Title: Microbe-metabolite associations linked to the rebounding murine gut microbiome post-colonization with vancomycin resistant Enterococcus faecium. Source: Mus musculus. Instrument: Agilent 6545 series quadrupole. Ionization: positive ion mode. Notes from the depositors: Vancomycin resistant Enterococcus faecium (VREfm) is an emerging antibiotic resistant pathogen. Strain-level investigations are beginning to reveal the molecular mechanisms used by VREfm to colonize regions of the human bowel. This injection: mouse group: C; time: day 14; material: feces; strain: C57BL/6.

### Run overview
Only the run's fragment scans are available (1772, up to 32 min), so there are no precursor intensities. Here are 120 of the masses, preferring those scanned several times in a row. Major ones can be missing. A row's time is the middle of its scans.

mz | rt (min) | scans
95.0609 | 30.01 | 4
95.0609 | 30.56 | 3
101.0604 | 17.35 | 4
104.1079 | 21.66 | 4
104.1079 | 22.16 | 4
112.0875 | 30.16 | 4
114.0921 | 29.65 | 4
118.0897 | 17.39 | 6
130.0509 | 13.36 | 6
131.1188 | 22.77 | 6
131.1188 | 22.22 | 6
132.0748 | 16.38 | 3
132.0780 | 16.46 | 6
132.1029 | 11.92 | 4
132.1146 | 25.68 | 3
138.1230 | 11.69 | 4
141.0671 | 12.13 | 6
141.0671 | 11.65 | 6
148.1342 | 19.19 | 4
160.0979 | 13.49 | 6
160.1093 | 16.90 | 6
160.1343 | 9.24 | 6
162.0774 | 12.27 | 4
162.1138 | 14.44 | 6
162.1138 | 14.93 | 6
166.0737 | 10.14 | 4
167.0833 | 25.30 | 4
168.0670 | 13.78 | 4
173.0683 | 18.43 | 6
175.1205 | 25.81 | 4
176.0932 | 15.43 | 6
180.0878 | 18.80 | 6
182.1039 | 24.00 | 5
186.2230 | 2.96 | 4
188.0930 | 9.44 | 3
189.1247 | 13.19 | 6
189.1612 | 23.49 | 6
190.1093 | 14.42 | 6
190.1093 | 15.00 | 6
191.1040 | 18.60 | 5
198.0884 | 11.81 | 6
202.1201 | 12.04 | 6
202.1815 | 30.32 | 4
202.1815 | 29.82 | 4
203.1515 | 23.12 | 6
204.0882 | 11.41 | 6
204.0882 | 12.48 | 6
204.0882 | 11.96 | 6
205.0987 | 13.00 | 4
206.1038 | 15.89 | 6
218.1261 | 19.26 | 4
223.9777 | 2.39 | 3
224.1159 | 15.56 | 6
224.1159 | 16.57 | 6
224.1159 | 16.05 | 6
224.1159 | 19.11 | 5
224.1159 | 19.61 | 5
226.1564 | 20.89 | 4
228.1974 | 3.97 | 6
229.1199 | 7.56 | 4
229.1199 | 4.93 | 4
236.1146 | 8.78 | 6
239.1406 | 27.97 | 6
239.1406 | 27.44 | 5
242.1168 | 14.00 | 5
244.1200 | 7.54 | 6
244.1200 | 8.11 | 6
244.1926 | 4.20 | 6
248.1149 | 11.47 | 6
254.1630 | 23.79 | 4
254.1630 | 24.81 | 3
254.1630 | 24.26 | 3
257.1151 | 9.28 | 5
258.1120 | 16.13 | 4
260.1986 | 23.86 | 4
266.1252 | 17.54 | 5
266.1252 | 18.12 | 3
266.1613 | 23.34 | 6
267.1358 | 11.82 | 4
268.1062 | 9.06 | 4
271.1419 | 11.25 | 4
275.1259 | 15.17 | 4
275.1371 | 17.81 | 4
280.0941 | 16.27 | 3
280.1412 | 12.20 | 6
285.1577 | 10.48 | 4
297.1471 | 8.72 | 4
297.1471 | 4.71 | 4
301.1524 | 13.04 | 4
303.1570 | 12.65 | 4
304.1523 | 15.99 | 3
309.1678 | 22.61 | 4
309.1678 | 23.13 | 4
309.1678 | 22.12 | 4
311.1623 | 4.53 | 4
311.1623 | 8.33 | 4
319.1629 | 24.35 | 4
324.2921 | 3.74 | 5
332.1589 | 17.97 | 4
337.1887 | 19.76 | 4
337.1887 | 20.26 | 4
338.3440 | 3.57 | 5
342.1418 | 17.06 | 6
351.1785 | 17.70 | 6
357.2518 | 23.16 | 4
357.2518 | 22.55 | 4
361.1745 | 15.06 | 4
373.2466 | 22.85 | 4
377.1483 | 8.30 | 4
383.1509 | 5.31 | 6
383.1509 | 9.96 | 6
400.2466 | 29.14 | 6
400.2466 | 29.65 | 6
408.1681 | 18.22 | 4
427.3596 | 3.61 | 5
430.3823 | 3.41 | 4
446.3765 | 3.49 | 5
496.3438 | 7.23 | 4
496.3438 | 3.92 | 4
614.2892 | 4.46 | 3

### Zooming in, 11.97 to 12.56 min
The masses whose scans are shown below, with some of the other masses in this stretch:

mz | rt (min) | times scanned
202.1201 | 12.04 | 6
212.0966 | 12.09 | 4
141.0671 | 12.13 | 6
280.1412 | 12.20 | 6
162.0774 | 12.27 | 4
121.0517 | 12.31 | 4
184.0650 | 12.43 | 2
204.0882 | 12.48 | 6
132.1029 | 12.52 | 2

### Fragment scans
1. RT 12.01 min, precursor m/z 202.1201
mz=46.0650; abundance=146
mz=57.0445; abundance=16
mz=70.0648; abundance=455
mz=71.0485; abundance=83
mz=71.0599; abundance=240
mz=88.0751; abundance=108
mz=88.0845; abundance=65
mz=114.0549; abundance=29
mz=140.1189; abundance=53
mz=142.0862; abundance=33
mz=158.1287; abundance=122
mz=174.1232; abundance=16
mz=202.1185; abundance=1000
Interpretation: [M+H]+ of C8H15N3O3. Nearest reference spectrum 2-Oxo-5-(3,3-dimethylguanidine-1-yl)pentanoic acid, C(=O)(O)C(=O)CCCNC(=N)N(C)C; the fit is partial, so an isomer is as likely.
Peaks: 70.0648 = C4H8N+ loss of C4H8N2O3; 71.0599 = C3H7N2+ loss of C5H9NO3; 114.0549 = C5H8NO2+ loss of C3H8N2O; 140.1189 = C7H14N3+ loss of CH2O3; 158.1287 = C7H16N3O+ loss of CO2; 174.1232 = C7H16N3O2+ loss of CO; 202.1185 = precursor

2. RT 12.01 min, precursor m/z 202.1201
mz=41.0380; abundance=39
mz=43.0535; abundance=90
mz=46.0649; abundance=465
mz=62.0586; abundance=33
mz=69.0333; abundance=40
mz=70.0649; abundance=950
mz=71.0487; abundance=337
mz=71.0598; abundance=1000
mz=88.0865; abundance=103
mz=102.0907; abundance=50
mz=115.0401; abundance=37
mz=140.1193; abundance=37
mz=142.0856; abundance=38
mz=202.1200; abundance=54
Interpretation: Likely formula C8H15N3O3 ([M+H]+, ion C8H16N3O3+). Likely class: Carboxylic acids and derivatives.
Chance of each structure for C8H15N3O3 [M+H]+: 2-Oxo-5-(3,3-dimethylguanidine-1-yl)pentanoic acid, CN(C)C(N)=NCCCC(=O)C(=O)O 0.34; 5-(3,3'-dimethylguanidino)-2-oxopentanoate, CN=C(NC)NCCCC(=O)C(=O)O 0.26; CN(C)NC=NCCCC(=O)C(=O)O 0.05; something else 0.35
Peaks: 43.0535 = C3H7+ loss of C5H9N3O3; 46.0649 = C2H8N+ loss of C6H8N2O3; 70.0649 = C4H8N+ loss of C4H8N2O3; 71.0487 = C4H7O+ loss of C4H9N3O2; 71.0598 = C3H7N2+ loss of C5H9NO3; 88.0865 = C3H10N3+ loss of C5H6O3; 102.0907 = C5H12NO+ loss of C3H4N2O2; 202.1200 = precursor

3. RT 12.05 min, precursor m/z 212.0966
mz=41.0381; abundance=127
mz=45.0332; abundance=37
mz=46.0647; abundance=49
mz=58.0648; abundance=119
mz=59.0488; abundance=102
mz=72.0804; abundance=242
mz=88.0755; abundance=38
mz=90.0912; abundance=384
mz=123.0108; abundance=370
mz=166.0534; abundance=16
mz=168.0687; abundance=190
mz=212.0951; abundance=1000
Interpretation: The ion is C7H18NO4S+. Likely class: Organic sulfonic acids and derivatives.
Peaks: 41.0381 = C3H5+; 45.0332 = C2H5O+ loss of C5H13NO3S; 46.0647 = C2H8N+ loss of C5H10O4S; 58.0648 = C3H8N+ loss of C4H10O4S; 59.0488 = C3H7O+ loss of C4H11NO3S; 72.0804 = C4H10N+ loss of C3H8O4S; 88.0755 = C4H10NO+ loss of C3H8O3S; 90.0912 = C4H12NO+ loss of C3H6O3S; 123.0108 = C3H7O3S+ loss of C4H11NO; 166.0534 = C5H12NO3S+ loss of C2H6O; 168.0687 = C5H14NO3S+ loss of C2H4O; 212.0951 = precursor

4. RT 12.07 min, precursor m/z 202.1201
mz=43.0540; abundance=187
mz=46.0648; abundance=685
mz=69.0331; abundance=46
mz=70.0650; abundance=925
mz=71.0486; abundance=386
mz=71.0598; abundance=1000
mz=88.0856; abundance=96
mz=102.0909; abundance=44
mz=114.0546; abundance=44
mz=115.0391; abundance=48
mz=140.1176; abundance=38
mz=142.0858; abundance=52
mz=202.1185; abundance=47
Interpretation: Tentative: 2-Oxo-5-(3,3-dimethylguanidine-1-yl)pentanoic acid (C8H15N3O3, [M+H]+), CN(C)C(=N)NCCCC(=O)C(=O)O, or a close isomer.
Peaks: 69.0331 = C4H5O+ loss of C4H11N3O2; 70.0650 = C4H8N+ loss of C4H8N2O3; 71.0598 = C3H7N2+ loss of C5H9NO3; 114.0546 = C5H8NO2+ loss of C3H8N2O; 115.0391 = C5H7O3+ loss of C3H9N3; 140.1176 = C7H14N3+ loss of CH2O3; 202.1185 = precursor

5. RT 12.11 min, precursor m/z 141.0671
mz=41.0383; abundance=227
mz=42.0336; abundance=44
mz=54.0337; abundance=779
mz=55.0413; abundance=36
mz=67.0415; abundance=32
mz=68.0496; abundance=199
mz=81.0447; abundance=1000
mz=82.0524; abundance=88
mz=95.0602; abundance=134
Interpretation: Likely formula C6H8N2O2 ([M+H]+, ion C6H9N2O2+).
Chance of each structure for C6H8N2O2 [M+H]+: imidazole propionate, O=C(O)CCc1c[nH]cn1 0.39; O=C(O)CC1C=CNC=N1 (in silico) 0.05; 2-(1,2-dihydropyrazin-2-yl)acetic acid, O=C(O)CC1C=NC=CN1 0.04; something else 0.52
Peaks: 41.0383 = C3H5+ loss of C3H4N2O2; 42.0336 = C2H4N+ loss of C4H5NO2; 54.0337 = C3H4N+ loss of C3H5NO2; 68.0496 = C4H6N+ loss of C2H3NO2; 81.0447 = C4H5N2+ loss of C2H4O2; 95.0602 = C5H7N2+ loss of CH2O2

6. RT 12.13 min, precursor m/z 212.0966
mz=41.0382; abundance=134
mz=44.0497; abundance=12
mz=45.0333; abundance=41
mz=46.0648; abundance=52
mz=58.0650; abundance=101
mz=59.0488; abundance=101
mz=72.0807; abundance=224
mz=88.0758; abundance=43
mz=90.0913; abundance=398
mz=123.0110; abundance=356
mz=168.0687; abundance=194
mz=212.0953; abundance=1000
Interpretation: The ion is C7H18NO4S+. Likely class: Organic sulfonic acids and derivatives.
Peaks: 41.0382 = C3H5+; 45.0333 = C2H5O+ loss of C5H13NO3S; 46.0648 = C2H8N+ loss of C5H10O4S; 58.0650 = C3H8N+ loss of C4H10O4S; 59.0488 = C3H7O+ loss of C4H11NO3S; 72.0807 = C4H10N+ loss of C3H8O4S; 88.0758 = C4H10NO+ loss of C3H8O3S; 90.0913 = C4H12NO+ loss of C3H6O3S; 123.0110 = C3H7O3S+ loss of C4H11NO; 168.0687 = C5H14NO3S+ loss of C2H4O; 212.0953 = precursor

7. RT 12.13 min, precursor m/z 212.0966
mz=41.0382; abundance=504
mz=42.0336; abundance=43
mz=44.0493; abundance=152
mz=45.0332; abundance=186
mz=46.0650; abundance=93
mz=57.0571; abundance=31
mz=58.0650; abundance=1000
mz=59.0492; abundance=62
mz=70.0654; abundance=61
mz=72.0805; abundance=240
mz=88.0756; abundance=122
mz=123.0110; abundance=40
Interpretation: The ion is C7H18NO4S+. Likely class: Organic sulfonic acids and derivatives.
Peaks: 41.0382 = C3H5+; 42.0336 = C2H4N+; 44.0493 = C2H6N+ loss of C5H12O4S; 45.0332 = C2H5O+ loss of C5H13NO3S; 46.0650 = C2H8N+ loss of C5H10O4S; 58.0650 = C3H8N+ loss of C4H10O4S; 59.0492 = C3H7O+ loss of C4H11NO3S; 70.0654 = C4H8N+; 72.0805 = C4H10N+ loss of C3H8O4S; 88.0756 = C4H10NO+ loss of C3H8O3S

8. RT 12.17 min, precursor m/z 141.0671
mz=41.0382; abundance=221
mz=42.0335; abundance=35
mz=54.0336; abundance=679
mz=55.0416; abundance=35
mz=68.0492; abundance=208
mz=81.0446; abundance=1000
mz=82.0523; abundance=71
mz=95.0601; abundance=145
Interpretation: Likely formula C6H8N2O2 ([M+H]+, ion C6H9N2O2+).
Chance of each structure for C6H8N2O2 [M+H]+: imidazole propionate, O=C(O)CCc1c[nH]cn1 0.39; O=C(O)CC1C=CNC=N1 (in silico) 0.05; 2-(1,2-dihydropyrazin-2-yl)acetic acid, O=C(O)CC1C=NC=CN1 0.04; something else 0.52
Peaks: 41.0382 = C3H5+ loss of C3H4N2O2; 54.0336 = C3H4N+ loss of C3H5NO2; 68.0492 = C4H6N+ loss of C2H3NO2; 81.0446 = C4H5N2+ loss of C2H4O2; 95.0601 = C5H7N2+ loss of CH2O2

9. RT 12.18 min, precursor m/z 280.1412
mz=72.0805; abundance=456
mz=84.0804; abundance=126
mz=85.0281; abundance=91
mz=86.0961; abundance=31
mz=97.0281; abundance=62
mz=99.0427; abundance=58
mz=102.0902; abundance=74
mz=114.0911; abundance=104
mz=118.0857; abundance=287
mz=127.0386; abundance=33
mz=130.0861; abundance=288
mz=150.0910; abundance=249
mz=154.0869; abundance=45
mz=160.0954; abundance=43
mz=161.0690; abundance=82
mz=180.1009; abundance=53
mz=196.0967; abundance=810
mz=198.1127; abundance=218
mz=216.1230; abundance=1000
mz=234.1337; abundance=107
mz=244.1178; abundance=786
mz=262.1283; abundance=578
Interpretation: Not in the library, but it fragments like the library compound (CC(C)(C)C(N)C(=O)OCC(=O)C(O)C(O)C(O)CO) offset by -14.0157 = -CH2. Likely C11H21NO7, observed as [M+H]+. Probably one CH2 fewer (demethylated form or lower homolog); the site is not known. The link is tentative.
Peaks: 72.0805 = C4H10N+; 84.0804 = C5H10N+ loss of C6H12O7; 85.0281 = C4H5O2+ loss of C7H17NO5; 86.0961 = C5H12N+ loss of C6H10O7; 97.0281 = C5H5O2+; 114.0911 = C6H12NO+ loss of C5H10O6; 118.0857 = C5H12NO2+ loss of C6H10O5; 130.0861 = C6H12NO2+ loss of C5H10O5; 150.0910 = C9H12NO+; 154.0869 = C8H12NO2+; 196.0967 = C10H14NO3+; 198.1127 = C10H16NO3+; 216.1230 = C10H18NO4+ loss of CH2O2 + H2O; 234.1337 = C10H20NO5+ loss of CH2O2; 244.1178 = C11H18NO5+ loss of 2 H2O; 262.1283 = C11H20NO6+ loss of H2O

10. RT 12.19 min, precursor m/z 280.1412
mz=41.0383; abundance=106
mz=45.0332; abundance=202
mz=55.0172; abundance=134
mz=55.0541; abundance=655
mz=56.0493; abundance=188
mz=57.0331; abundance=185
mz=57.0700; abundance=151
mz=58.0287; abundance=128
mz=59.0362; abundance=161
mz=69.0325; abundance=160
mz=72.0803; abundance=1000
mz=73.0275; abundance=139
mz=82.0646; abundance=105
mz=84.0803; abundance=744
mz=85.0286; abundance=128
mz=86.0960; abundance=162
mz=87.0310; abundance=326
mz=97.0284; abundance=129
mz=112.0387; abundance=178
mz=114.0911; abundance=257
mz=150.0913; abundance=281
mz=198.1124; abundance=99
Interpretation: Likely formula C11H21NO7 ([M+H]+, ion C11H22NO7+).
Chance of each structure for C11H21NO7 [M+H]+: CC(C)C(NCC(=O)C(O)C(O)C(O)CO)C(=O)O 0.10; N-(1-deoxy-fructopyranos-1-yl)-valine betaine, CC(C)C(NCC1(O)OCC(O)C(O)C1O)C(=O)O 0.09; N-(1-Deoxy-1-fructosyl)valine, CC(C)C(NCC1(O)OC(CO)C(O)C1O)C(=O)O 0.07; something else 0.74
Peaks: 41.0383 = C3H5+; 45.0332 = C2H5O+; 55.0172 = C3H3O+; 55.0541 = C4H7+; 56.0493 = C3H6N+; 57.0331 = C3H5O+; 57.0700 = C4H9+; 58.0287 = C2H4NO+; 69.0325 = C4H5O+; 72.0803 = C4H10N+; 73.0275 = C3H5O2+; 82.0646 = C5H8N+ loss of C6H14O7; 84.0803 = C5H10N+ loss of C6H12O7; 85.0286 = C4H5O2+ loss of C7H17NO5; 86.0960 = C5H12N+ loss of C6H10O7; 97.0284 = C5H5O2+; 112.0387 = C5H6NO2+; 114.0911 = C6H12NO+ loss of C5H10O6; 150.0913 = C9H12NO+; 198.1124 = C10H16NO3+

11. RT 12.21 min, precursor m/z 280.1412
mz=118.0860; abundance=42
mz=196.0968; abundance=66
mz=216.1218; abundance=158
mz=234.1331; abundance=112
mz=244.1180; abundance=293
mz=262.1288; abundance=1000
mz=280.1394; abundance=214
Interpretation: Likely formula C11H21NO7 ([M+H]+, ion C11H22NO7+). Likely class: Carboxylic acids and derivatives.
Chance of each structure for C11H21NO7 [M+H]+: CC(C)C(NCC(=O)C(O)C(O)C(O)CO)C(=O)O 0.10; N-(1-Deoxy-1-fructosyl)valine, CC(C)C(NCC1(O)OC(CO)C(O)C1O)C(=O)O 0.08; N-(1-deoxy-fructopyranos-1-yl)-valine betaine, CC(C)C(NCC1(O)OCC(O)C(O)C1O)C(=O)O 0.08; something else 0.74
Peaks: 118.0860 = C5H12NO2+ loss of C6H10O5; 196.0968 = C10H14NO3+; 216.1218 = C10H18NO4+ loss of CH2O2 + H2O; 234.1331 = C10H20NO5+ loss of CH2O2; 244.1180 = C11H18NO5+ loss of 2 H2O; 262.1288 = C11H20NO6+ loss of H2O; 280.1394 = precursor

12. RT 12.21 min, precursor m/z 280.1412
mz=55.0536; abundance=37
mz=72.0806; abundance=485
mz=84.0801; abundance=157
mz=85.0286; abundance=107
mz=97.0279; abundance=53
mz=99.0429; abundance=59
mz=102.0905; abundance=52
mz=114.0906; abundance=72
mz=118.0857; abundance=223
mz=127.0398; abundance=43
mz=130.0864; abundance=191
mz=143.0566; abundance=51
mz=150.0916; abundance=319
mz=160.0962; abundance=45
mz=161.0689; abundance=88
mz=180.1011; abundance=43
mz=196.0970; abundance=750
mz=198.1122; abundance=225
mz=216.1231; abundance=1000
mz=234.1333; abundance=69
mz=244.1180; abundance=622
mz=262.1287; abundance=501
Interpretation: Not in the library, but it fragments like a known compound (CC(C)(C)C(N)C(=O)OCC(=O)C(O)C(O)C(O)CO) offset by -14.0157 = -CH2. So [M+H]+ of C11H21NO7. Probably one CH2 fewer (demethylated form or lower homolog); the site is not known. The formula is firmer than the structure.
Peaks: 55.0536 = C4H7+; 72.0806 = C4H10N+; 84.0801 = C5H10N+ loss of C6H12O7; 85.0286 = C4H5O2+ loss of C7H17NO5; 97.0279 = C5H5O2+; 102.0905 = C5H12NO+ loss of C6H10O6; 114.0906 = C6H12NO+ loss of C5H10O6; 118.0857 = C5H12NO2+ loss of C6H10O5; 130.0864 = C6H12NO2+ loss of C5H10O5; 150.0916 = C9H12NO+; 196.0970 = C10H14NO3+; 198.1122 = C10H16NO3+; 216.1231 = C10H18NO4+ loss of CH2O2 + H2O; 234.1333 = C10H20NO5+ loss of CH2O2; 244.1180 = C11H18NO5+ loss of 2 H2O; 262.1287 = C11H20NO6+ loss of H2O

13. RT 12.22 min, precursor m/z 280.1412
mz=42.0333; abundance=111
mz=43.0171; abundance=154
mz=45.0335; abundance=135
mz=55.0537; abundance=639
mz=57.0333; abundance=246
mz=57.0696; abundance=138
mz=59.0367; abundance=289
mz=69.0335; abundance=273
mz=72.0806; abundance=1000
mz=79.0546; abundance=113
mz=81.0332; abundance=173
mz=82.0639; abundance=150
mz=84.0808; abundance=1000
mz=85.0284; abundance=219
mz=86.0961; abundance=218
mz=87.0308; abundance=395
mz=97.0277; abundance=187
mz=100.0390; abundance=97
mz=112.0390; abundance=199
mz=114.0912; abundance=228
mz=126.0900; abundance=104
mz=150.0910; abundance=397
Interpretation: Likely formula C11H21NO7 ([M+H]+, ion C11H22NO7+).
Chance of each structure for C11H21NO7 [M+H]+: CC(C)C(NCC(=O)C(O)C(O)C(O)CO)C(=O)O 0.10; N-(1-deoxy-fructopyranos-1-yl)-valine betaine, CC(C)C(NCC1(O)OCC(O)C(O)C1O)C(=O)O 0.09; N-(1-Deoxy-1-fructosyl)valine, CC(C)C(NCC1(O)OC(CO)C(O)C1O)C(=O)O 0.07; something else 0.74
Peaks: 42.0333 = C2H4N+; 43.0171 = C2H3O+; 45.0335 = C2H5O+; 55.0537 = C4H7+; 57.0333 = C3H5O+; 57.0696 = C4H9+; 69.0335 = C4H5O+; 72.0806 = C4H10N+; 79.0546 = C6H7+; 81.0332 = C5H5O+; 84.0808 = C5H10N+ loss of C6H12O7; 85.0284 = C4H5O2+ loss of C7H17NO5; 86.0961 = C5H12N+ loss of C6H10O7; 97.0277 = C5H5O2+; 100.0390 = C4H6NO2+ loss of C7H16O5; 112.0390 = C5H6NO2+; 114.0912 = C6H12NO+ loss of C5H10O6; 150.0910 = C9H12NO+

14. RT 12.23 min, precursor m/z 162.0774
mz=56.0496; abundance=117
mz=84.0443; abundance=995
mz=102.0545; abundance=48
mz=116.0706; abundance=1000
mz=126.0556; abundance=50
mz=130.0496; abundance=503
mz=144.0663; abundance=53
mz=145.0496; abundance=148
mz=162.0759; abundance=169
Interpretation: Putatively Glutamic acid gamma methyl ester (C6H11NO4, [M+H]+): O=C(O)C(N)CCC(=O)OC.
Peaks: 56.0496 = C3H6N+ loss of C3H6O4; 84.0443 = C4H6NO+ loss of C2H6O3; 102.0545 = C4H8NO2+ (*CCC(N)C(=O)O); 116.0706 = C5H10NO2+ loss of CH2O2; 130.0496 = C5H8NO3+ loss of CH4O; 144.0663 = C6H10NO3+ loss of H2O; 145.0496 = C6H9O4+ loss of NH3; 162.0759 = precursor

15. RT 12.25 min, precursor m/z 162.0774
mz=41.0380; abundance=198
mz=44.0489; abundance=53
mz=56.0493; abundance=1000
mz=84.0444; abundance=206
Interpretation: Likely formula C6H11NO4 ([M+H]+, ion C6H12NO4+). Likely class: Carboxylic acids and derivatives.
Chance of each structure for C6H11NO4 [M+H]+: Glutamic acid gamma methyl ester, COC(=O)CCC(N)C(=O)O 0.26; methyl glutamate, COC(=O)C(N)CCC(=O)O 0.14; something else 0.60
Peaks: 41.0380 = C3H5+ loss of C3H7NO4; 44.0489 = C2H6N+ loss of C4H6O4; 56.0493 = C3H6N+ loss of C3H6O4; 84.0444 = C4H6NO+ loss of C2H6O3

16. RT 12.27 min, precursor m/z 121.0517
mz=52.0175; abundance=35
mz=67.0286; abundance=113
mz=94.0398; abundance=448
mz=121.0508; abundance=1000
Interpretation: [M+H]+, C5H4N4, c1ncc2nc[nH]c2n1, Purine [level 2]. Class: Organoheterocyclic compounds / Imidazopyrimidines.
Peaks: 52.0175 = C3H2N+ loss of C2H3N3; 67.0286 = C3H3N2+ loss of C2H2N2; 94.0398 = C4H4N3+ loss of HCN; 121.0508 = precursor

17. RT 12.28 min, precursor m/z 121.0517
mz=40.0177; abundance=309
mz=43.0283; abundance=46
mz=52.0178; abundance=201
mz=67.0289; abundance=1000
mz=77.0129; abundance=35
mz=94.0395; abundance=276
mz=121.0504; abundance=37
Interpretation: C5H4N4, seen as [M+H]+. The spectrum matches Purine, c1ncc2nc[nH]c2n1 (MSI level 2).
Peaks: 40.0177 = C2H2N+ loss of C3H3N3; 52.0178 = C3H2N+ loss of C2H3N3; 67.0289 = C3H3N2+ loss of C2H2N2; 94.0395 = C4H4N3+ loss of HCN; 121.0504 = precursor

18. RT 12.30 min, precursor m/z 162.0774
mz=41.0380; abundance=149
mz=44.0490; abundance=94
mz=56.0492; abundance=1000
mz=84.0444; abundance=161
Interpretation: Likely formula C6H11NO4 ([M+H]+, ion C6H12NO4+). Likely class: Carboxylic acids and derivatives.
Chance of each structure for C6H11NO4 [M+H]+: Glutamic acid gamma methyl ester, COC(=O)CCC(N)C(=O)O 0.26; methyl glutamate, COC(=O)C(N)CCC(=O)O 0.14; something else 0.60
Peaks: 41.0380 = C3H5+ loss of C3H7NO4; 44.0490 = C2H6N+ loss of C4H6O4; 56.0492 = C3H6N+ loss of C3H6O4; 84.0444 = C4H6NO+ loss of C2H6O3

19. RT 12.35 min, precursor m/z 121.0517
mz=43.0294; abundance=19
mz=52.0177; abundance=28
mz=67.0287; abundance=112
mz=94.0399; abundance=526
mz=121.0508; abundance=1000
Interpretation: Level 2: Purine | C5H4N4 | [M+H]+ | c1ncc2nc[nH]c2n1. Class: Organoheterocyclic compounds / Imidazopyrimidines.
Peaks: 52.0177 = C3H2N+ loss of C2H3N3; 67.0287 = C3H3N2+ loss of C2H2N2; 94.0399 = C4H4N3+ loss of HCN; 121.0508 = precursor

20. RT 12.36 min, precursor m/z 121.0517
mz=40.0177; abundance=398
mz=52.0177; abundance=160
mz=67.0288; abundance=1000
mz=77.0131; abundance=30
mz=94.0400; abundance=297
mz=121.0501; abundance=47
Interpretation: Level 2: Purine | C5H4N4 | [M+H]+ | [nH]1cnc2cncnc12. Belongs to Organoheterocyclic compounds > Imidazopyrimidines.
Peaks: 40.0177 = C2H2N+ loss of C3H3N3; 52.0177 = C3H2N+ loss of C2H3N3; 67.0288 = C3H3N2+ loss of C2H2N2; 94.0400 = C4H4N3+ loss of HCN; 121.0501 = precursor

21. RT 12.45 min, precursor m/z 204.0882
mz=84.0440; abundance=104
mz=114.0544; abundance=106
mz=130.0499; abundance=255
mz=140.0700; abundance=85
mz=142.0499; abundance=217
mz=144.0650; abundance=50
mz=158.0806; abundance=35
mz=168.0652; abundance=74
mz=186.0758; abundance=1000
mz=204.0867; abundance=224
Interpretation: The ion is C8H14NO5+. Likely class: Carboxylic acids and derivatives.
Peaks: 84.0440 = C4H6NO+ loss of C4H8O4; 114.0544 = C5H8NO2+ loss of C3H6O3; 130.0499 = C5H8NO3+ loss of C3H6O2; 140.0700 = C7H10NO2+ loss of CH2O2 + H2O; 142.0499 = C6H8NO3+ loss of C2H6O2; 144.0650 = C6H10NO3+ loss of C2H4O2; 168.0652 = C8H10NO3+ loss of 2 H2O; 186.0758 = C8H12NO4+ loss of H2O; 204.0867 = precursor

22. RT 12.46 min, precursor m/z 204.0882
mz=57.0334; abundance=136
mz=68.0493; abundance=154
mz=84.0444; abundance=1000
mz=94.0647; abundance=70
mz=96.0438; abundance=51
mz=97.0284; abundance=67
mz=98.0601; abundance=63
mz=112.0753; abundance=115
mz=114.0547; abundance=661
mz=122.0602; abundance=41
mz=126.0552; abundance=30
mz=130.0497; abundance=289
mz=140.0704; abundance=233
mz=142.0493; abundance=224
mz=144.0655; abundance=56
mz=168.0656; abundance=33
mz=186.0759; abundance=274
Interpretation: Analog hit: Glucosamine | NC1C(O)OC(CO)C(O)C1O | [M+H-H2O]+ | delta +42.0106 | +C2H2O. Ion formula C8H14NO5+. The formula is firmer than the structure.
Peaks: 57.0334 = C3H5O+ loss of C5H9NO4; 68.0493 = C4H6N+ loss of C4H8O5; 84.0444 = C4H6NO+ loss of C4H8O4; 96.0438 = C5H6NO+ loss of C3H8O4; 97.0284 = C5H5O2+ loss of C3H9NO3; 98.0601 = C5H8NO+ loss of C3H6O4; 112.0753 = C6H10NO+ loss of C2H4O4; 114.0547 = C5H8NO2+ loss of C3H6O3; 122.0602 = C7H8NO+; 126.0552 = C6H8NO2+ loss of C2H6O3; 130.0497 = C5H8NO3+ loss of C3H6O2; 140.0704 = C7H10NO2+ loss of CH2O2 + H2O; 142.0493 = C6H8NO3+ loss of C2H6O2; 144.0655 = C6H10NO3+ loss of C2H4O2; 168.0656 = C8H10NO3+ loss of 2 H2O; 186.0759 = C8H12NO4+ loss of H2O

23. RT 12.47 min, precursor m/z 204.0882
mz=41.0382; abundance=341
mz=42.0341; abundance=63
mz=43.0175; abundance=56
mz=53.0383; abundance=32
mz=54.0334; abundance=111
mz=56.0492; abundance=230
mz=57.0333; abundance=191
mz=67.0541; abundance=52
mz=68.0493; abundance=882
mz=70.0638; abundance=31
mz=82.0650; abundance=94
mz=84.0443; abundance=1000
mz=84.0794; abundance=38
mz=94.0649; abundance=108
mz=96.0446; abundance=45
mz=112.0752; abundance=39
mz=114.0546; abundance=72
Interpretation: The ion is C8H14NO5+.
Peaks: 41.0382 = C3H5+ loss of C5H9NO5; 42.0341 = C2H4N+ loss of C6H10O5; 43.0175 = C2H3O+ loss of C6H11NO4; 54.0334 = C3H4N+ loss of C5H10O5; 56.0492 = C3H6N+ loss of C5H8O5; 57.0333 = C3H5O+ loss of C5H9NO4; 67.0541 = C5H7+ loss of C3H7NO5; 68.0493 = C4H6N+ loss of C4H8O5; 82.0650 = C5H8N+ loss of C3H6O5; 84.0443 = C4H6NO+ loss of C4H8O4; 94.0649 = C6H8N+ loss of C2H6O5; 96.0446 = C5H6NO+ loss of C3H8O4; 114.0546 = C5H8NO2+ loss of C3H6O3

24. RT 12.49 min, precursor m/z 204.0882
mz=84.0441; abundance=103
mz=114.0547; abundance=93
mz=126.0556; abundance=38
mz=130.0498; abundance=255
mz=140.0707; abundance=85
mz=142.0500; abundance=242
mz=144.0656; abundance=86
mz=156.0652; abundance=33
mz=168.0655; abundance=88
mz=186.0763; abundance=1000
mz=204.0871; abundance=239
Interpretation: The ion is C8H14NO5+. Likely class: Carboxylic acids and derivatives.
Peaks: 84.0441 = C4H6NO+ loss of C4H8O4; 114.0547 = C5H8NO2+ loss of C3H6O3; 130.0498 = C5H8NO3+ loss of C3H6O2; 140.0707 = C7H10NO2+ loss of CH2O2 + H2O; 142.0500 = C6H8NO3+ loss of C2H6O2; 144.0656 = C6H10NO3+ loss of C2H4O2; 168.0655 = C8H10NO3+ loss of 2 H2O; 186.0763 = C8H12NO4+ loss of H2O; 204.0871 = precursor

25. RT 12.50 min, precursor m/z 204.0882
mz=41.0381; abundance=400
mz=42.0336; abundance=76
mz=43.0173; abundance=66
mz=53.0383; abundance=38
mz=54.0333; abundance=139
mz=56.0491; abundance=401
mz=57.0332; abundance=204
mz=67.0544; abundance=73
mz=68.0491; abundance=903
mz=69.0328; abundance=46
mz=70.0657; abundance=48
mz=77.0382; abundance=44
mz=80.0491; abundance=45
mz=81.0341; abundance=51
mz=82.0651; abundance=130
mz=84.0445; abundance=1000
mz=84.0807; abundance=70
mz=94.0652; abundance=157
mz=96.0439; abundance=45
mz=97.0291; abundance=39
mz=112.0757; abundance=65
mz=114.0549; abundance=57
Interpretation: The ion is C8H14NO5+.
Peaks: 41.0381 = C3H5+ loss of C5H9NO5; 42.0336 = C2H4N+ loss of C6H10O5; 43.0173 = C2H3O+ loss of C6H11NO4; 54.0333 = C3H4N+ loss of C5H10O5; 56.0491 = C3H6N+ loss of C5H8O5; 57.0332 = C3H5O+ loss of C5H9NO4; 67.0544 = C5H7+ loss of C3H7NO5; 68.0491 = C4H6N+ loss of C4H8O5; 69.0328 = C4H5O+ loss of C4H9NO4; 70.0657 = C4H8N+ loss of C4H6O5; 77.0382 = C6H5+; 80.0491 = C5H6N+ loss of C3H8O5; 81.0341 = C5H5O+ loss of C3H9NO4; 82.0651 = C5H8N+ loss of C3H6O5; 84.0445 = C4H6NO+ loss of C4H8O4; 84.0807 = C5H10N+ loss of C3H4O5; 94.0652 = C6H8N+ loss of C2H6O5; 96.0439 = C5H6NO+ loss of C3H8O4; 112.0757 = C6H10NO+ loss of C2H4O4; 114.0549 = C5H8NO2+ loss of C3H6O3

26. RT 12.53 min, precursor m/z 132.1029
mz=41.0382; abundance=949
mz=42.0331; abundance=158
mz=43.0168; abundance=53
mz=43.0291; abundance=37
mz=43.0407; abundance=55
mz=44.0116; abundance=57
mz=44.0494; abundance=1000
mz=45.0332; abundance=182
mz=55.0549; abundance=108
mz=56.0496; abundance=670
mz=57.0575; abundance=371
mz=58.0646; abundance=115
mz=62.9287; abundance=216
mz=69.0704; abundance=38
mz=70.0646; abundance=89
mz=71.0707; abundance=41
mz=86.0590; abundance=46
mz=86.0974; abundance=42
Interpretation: Likely formula C6H13NO2 ([M+H]+, ion C6H14NO2+). Likely class: Carboxylic acids and derivatives.
Chance of each structure for C6H13NO2 [M+H]+: Leucine, CC(C)CC(N)C(=O)O 0.39; Isoleucine, CCC(C)C(N)C(=O)O 0.20; something else 0.41
Peaks: 41.0382 = C3H5+ loss of C3H9NO2; 42.0331 = C2H4N+ loss of C4H10O2; 43.0168 = C2H3O+ loss of C4H11NO; 44.0494 = C2H6N+ loss of C4H8O2; 45.0332 = C2H5O+ loss of C4H9NO; 55.0549 = C4H7+ loss of C2H7NO2; 56.0496 = C3H6N+ loss of C3H8O2; 58.0646 = C3H8N+ loss of C3H6O2; 70.0646 = C4H8N+ loss of C2H6O2; 86.0590 = C4H8NO+ loss of C2H6O

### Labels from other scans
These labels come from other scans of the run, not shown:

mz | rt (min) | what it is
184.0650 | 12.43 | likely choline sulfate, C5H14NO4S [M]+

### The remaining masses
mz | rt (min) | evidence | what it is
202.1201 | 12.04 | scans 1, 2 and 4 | tentatively 2-Oxo-5-(3,3-dimethylguanidine-1-yl)pentanoic acid or an isomer, C8H15N3O3 [M+H]+
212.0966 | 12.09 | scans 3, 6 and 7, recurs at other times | C7H18NO4S+ (perhaps background, or a peak's tail)
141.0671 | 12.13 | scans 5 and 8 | probably C6H8N2O2 [M+H]+
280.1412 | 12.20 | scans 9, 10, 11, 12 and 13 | probably C11H21NO7 [M+H]+
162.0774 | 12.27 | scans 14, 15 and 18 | putatively Glutamic acid gamma methyl ester, C6H11NO4 [M+H]+
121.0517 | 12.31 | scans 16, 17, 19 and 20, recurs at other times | putatively Purine, C5H4N4 [M+H]+ (perhaps background, or a peak's tail)
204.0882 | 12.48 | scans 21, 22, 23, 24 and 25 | C8H14NO5+
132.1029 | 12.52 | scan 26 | probably C6H13NO2 [M+H]+